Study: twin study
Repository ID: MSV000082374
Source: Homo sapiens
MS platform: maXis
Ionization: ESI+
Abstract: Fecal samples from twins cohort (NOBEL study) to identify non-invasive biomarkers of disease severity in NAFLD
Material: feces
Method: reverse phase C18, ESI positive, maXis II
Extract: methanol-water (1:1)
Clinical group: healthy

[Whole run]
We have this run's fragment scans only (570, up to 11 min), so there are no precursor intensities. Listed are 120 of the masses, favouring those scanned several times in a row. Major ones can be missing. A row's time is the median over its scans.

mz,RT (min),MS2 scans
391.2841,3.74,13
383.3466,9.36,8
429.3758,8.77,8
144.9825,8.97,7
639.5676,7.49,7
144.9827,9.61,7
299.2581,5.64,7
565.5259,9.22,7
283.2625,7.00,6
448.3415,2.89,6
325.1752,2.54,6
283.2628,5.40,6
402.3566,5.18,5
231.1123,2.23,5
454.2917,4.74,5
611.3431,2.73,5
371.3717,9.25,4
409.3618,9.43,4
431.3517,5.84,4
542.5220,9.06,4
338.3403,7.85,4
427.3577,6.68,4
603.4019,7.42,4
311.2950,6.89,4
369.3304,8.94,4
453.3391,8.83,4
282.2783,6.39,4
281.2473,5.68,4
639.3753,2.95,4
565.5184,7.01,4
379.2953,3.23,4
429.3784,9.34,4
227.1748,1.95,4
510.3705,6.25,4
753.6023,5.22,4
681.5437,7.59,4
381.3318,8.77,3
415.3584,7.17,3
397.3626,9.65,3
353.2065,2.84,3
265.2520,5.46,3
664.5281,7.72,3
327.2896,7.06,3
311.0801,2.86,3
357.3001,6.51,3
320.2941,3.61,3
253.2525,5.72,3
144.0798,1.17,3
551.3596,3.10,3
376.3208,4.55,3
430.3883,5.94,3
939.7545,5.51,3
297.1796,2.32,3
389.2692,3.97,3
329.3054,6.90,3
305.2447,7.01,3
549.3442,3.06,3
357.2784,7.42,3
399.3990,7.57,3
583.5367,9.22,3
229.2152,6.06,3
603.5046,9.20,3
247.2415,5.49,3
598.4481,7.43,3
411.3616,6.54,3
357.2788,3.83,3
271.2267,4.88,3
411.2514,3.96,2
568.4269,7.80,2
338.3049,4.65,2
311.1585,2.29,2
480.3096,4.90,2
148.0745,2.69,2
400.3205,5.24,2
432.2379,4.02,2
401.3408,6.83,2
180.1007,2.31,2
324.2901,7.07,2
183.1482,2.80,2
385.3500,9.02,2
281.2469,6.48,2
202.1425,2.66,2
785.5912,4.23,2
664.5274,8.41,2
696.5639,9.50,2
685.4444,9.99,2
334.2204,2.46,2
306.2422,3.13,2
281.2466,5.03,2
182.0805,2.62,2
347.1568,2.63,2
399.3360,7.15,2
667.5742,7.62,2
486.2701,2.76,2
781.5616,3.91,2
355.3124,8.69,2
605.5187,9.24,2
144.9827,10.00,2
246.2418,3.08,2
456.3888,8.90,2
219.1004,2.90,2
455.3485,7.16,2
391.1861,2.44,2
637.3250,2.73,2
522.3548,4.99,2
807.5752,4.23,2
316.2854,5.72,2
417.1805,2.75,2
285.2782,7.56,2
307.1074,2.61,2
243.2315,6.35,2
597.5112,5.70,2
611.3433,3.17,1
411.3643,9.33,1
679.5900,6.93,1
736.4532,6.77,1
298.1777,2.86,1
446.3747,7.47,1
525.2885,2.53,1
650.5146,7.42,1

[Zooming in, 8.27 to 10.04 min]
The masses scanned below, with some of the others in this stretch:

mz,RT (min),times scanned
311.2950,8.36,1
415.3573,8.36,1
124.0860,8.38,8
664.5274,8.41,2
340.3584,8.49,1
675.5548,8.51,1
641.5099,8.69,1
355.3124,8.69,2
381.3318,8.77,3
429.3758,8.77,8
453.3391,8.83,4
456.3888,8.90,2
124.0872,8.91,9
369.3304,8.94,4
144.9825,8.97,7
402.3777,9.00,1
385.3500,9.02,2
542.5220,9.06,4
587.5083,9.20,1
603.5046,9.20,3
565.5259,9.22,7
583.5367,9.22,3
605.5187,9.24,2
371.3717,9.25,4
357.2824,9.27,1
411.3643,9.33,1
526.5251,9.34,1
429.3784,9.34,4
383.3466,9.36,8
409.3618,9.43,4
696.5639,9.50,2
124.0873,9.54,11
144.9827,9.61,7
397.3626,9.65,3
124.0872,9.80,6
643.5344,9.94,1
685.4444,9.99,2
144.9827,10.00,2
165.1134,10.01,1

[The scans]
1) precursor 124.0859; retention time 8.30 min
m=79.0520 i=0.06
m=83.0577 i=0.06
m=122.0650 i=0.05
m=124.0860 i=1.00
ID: Ion formula C6H10N3+; adduct and structure open. This scan alone may not settle the call.

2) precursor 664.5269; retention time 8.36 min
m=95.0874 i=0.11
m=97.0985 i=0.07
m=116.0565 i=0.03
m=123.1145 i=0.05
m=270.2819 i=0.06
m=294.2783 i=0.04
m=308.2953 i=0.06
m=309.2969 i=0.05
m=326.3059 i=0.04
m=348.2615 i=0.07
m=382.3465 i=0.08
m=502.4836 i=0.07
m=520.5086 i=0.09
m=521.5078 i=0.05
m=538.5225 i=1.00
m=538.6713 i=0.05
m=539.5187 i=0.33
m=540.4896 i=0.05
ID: Best ion formula, uncertain: C36H75NO7P+.
Peak assignments: m/z 294.2783 C19H36NO+ | m/z 308.2953 C20H38NO+ | m/z 502.4836 C30H64NO4+ (loss of C6H11O3P) | m/z 520.5086 C34H66NO2+

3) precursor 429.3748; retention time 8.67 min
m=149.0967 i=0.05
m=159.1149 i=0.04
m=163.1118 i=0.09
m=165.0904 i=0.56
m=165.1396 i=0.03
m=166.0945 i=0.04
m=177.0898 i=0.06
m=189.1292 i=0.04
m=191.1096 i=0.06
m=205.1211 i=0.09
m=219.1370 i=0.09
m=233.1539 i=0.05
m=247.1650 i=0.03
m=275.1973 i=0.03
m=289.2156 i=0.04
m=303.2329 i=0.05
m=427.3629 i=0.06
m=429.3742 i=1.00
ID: Ion formula C29H49O2+; adduct and structure open. This scan alone may not settle the call.
Peak assignments: m/z 163.1118 C11H15O+ | m/z 165.0904 C10H13O2+ | m/z 177.0898 C11H13O2+ | m/z 205.1211 C13H17O2+ | m/z 219.1370 C14H19O2+ | m/z 233.1539 C15H21O2+ (loss of C14H28) | m/z 289.2156 C19H29O2+ (loss of C10H20) | m/z 429.3742 C29H49O2+ precursor

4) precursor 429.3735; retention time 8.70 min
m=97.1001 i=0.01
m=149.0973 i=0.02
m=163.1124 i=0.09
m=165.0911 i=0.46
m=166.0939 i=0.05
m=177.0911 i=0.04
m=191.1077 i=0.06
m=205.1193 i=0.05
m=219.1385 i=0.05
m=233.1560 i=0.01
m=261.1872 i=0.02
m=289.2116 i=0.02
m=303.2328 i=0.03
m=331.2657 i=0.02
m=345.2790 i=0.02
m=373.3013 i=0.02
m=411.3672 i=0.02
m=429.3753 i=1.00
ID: Formula candidates: C29H49O2+, score 0.49.

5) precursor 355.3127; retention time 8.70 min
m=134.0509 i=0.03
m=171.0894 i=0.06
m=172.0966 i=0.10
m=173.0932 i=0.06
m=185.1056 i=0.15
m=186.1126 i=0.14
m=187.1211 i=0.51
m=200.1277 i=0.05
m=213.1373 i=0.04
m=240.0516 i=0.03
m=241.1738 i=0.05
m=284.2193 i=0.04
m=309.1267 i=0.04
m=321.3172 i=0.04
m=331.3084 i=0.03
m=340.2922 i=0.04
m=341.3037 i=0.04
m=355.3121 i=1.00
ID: Best ion formula, uncertain: C24H39N2+. This scan alone may not settle the call.
Peak assignments: m/z 185.1056 C12H13N2+ (loss of C12H26) | m/z 187.1211 C12H15N2+ (loss of C12H24) | m/z 213.1373 C14H17N2+ (loss of C10H22) | m/z 355.3121 C24H39N2+ precursor

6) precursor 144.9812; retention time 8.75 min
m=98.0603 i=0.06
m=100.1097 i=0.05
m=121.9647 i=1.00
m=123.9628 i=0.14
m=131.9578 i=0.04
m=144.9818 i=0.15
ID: Best ion formula, uncertain: C2H7ClO3P+. Much of the strong signal is not assigned to this ion.

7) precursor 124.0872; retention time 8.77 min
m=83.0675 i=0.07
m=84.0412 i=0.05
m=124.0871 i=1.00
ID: Best ion formula, uncertain: C6H10N3+. This scan alone may not settle the call.

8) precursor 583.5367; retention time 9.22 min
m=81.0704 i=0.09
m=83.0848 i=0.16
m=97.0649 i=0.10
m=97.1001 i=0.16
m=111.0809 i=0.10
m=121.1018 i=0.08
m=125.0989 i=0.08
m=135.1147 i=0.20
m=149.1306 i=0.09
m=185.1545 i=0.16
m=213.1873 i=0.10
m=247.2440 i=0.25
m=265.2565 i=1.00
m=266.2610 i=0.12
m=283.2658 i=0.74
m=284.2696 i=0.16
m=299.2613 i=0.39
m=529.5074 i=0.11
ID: Low-mass fragments fit 111.0809 C7H11O+, 97.1001 C7H13+, 97.0649 C6H9O+, 83.0848 C6H11+, 81.0704 C6H9+.

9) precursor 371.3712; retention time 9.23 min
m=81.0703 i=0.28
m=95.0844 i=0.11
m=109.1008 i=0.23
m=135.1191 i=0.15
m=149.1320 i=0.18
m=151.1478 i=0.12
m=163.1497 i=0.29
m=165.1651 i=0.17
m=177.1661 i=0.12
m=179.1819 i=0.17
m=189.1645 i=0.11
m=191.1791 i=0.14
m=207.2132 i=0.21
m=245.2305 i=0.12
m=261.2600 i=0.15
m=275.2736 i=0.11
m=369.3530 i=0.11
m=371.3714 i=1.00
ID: Low-mass fragments fit 151.1478 C11H19+, 149.1320 C11H17+, 109.1008 C8H13+, 81.0703 C6H9+.

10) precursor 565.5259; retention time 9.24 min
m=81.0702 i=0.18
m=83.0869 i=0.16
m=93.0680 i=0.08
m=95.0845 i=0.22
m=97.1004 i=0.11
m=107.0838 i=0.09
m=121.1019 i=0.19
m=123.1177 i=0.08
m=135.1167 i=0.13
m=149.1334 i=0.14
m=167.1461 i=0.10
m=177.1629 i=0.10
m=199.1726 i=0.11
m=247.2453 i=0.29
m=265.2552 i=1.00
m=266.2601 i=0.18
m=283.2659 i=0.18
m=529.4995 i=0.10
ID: Low-mass fragments fit 135.1167 C10H15+, 97.1004 C7H13+, 95.0845 C7H11+, 81.0702 C6H9+.

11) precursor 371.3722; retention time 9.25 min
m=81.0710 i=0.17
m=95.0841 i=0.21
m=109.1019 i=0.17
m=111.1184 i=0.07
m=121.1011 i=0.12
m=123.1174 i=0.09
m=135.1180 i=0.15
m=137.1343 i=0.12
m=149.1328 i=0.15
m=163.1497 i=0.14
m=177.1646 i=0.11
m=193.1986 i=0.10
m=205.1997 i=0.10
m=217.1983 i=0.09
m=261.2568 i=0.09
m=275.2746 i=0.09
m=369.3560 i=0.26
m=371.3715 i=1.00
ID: Low-mass fragments fit 149.1328 C11H17+, 121.1011 C9H13+.

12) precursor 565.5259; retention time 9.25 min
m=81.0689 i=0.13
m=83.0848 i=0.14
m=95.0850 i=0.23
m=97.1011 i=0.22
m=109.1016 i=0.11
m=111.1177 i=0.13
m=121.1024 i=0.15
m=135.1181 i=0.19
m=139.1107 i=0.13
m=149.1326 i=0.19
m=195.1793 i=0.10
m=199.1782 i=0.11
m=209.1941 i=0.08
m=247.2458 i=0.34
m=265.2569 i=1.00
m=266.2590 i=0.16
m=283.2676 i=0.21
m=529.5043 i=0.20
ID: Losses from the precursor: 2 H2O to 529.5043. Low-mass fragments fit 149.1326 C11H17+, 109.1016 C8H13+, 97.1011 C7H13+, 95.0850 C7H11+, 83.0848 C6H11+, 81.0689 C6H9+.

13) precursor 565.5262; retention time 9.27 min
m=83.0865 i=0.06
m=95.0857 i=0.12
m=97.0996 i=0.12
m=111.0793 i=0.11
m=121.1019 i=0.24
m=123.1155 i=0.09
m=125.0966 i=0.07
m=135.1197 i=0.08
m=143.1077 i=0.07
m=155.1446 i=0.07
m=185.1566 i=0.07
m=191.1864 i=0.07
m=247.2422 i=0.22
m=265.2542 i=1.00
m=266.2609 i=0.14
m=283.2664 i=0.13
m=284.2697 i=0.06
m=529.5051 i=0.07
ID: Low-mass fragments fit 125.0966 C8H13O+, 95.0857 C7H11+.

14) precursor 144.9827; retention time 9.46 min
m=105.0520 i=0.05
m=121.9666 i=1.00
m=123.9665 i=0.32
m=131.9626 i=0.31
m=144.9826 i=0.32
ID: Best ion formula, uncertain: C5H2N2NaS+. Much of the strong signal is not assigned to this ion.

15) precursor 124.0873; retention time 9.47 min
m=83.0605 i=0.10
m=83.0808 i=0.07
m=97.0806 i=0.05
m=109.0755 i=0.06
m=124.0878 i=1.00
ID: Best ion formula, uncertain: C6H10N3+.

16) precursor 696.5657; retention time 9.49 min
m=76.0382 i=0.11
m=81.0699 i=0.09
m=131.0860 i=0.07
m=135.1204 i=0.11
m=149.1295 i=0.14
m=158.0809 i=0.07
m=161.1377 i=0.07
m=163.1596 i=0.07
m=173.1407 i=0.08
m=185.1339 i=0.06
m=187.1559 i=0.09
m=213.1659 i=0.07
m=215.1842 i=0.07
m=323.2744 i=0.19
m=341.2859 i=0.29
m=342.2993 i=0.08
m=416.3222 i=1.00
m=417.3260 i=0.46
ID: Low-mass fragments fit 158.0809 C7H12NO3+, 131.0860 C10H11+, 81.0699 C6H9+, 76.0382 C2H6NO2+.

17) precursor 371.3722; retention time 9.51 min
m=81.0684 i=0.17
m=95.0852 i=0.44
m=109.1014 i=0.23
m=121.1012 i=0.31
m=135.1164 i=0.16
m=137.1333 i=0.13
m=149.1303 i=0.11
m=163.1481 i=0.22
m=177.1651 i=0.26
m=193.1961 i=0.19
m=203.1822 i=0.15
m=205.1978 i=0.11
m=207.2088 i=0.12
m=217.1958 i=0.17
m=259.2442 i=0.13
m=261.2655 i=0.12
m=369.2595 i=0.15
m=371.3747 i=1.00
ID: Low-mass fragments fit 163.1481 C12H19+, 135.1164 C10H15+, 121.1012 C9H13+, 109.1014 C8H13+, 95.0852 C7H11+.

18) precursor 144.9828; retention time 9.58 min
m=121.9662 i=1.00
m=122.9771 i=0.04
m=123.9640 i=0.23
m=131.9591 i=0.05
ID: Best ion formula, uncertain: C5H2N2NaS+. This scan alone may not settle the call. Much of the strong signal is not assigned to this ion.

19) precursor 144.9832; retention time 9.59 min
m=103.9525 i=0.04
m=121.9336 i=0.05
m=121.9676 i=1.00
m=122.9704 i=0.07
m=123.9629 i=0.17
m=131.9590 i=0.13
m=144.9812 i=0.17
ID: Reads as inorganic or metal-containing ion.

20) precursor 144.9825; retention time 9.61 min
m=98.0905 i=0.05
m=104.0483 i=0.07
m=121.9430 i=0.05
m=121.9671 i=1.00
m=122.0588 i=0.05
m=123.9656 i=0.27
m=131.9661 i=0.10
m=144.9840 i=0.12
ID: Reads as inorganic or metal-containing ion.

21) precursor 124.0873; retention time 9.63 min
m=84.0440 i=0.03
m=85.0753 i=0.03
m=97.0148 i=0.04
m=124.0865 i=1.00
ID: Ion formula C6H10N3+; adduct and structure open. This scan alone may not settle the call.

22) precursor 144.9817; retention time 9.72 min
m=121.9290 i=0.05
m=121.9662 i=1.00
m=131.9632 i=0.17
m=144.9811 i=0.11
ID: Best ion formula, uncertain: C2H7ClO3P+. Much of the strong signal is not assigned to this ion.

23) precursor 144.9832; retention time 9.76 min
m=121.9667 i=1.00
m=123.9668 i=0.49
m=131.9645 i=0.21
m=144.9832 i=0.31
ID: Best ion formula, uncertain: C5H2N2NaS+. This spectrum alone may not be enough to confirm it. Much of the strong signal is not assigned to this ion.

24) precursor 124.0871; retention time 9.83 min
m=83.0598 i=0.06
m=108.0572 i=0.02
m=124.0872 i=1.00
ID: Ion formula C6H10N3+; adduct and structure open. This scan alone may not settle the call.
Peak assignments: m/z 83.0598 C4H7N2+ (loss of C2H3N) | m/z 124.0872 C6H10N3+ precursor

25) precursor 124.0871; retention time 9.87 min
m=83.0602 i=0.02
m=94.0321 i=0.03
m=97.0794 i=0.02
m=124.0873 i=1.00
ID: Best ion formula, uncertain: C6H10N3+.

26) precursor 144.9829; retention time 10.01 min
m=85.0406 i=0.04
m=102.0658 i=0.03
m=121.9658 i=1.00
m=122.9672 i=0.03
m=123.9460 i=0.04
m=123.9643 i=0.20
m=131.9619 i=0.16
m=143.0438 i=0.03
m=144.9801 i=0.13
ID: Reads as inorganic or metal-containing ion.

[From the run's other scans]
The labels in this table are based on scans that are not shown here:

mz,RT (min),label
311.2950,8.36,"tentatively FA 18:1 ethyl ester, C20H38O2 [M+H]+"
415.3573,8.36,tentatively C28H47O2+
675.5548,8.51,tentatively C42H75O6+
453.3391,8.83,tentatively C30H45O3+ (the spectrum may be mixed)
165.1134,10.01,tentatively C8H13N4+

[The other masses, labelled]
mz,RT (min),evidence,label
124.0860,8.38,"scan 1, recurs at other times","probably C6H10N3+ (perhaps background, or a peak's tail)"
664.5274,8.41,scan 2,tentatively C36H75NO7P+
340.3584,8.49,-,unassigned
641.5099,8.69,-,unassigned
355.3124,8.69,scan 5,tentatively C24H39N2+
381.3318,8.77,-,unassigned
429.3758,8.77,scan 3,probably C29H49O2+
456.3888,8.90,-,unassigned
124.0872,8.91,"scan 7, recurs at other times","tentatively C6H10N3+ (perhaps background, or a peak's tail)"
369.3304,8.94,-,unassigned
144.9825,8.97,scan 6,tentatively C2H7ClO3P+ (the spectrum may be mixed)
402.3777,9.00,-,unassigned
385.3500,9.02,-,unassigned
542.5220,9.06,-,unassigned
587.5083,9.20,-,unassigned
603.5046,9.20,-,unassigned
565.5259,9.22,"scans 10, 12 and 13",unassigned
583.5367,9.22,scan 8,unassigned
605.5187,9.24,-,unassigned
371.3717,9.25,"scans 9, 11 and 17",unassigned
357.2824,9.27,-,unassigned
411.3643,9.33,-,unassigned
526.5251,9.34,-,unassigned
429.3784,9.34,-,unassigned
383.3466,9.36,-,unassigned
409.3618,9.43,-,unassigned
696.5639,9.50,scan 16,unassigned
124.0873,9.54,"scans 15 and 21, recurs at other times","tentatively C6H10N3+ (perhaps background, or a peak's tail)"
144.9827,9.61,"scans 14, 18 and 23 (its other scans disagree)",tentatively C5H2N2NaS+ (the spectrum may be mixed)
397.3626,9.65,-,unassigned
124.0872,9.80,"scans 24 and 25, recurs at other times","probably C6H10N3+ (perhaps background, or a peak's tail)"
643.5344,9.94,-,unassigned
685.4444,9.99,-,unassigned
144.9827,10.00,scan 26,probably an inorganic or metal-containing ion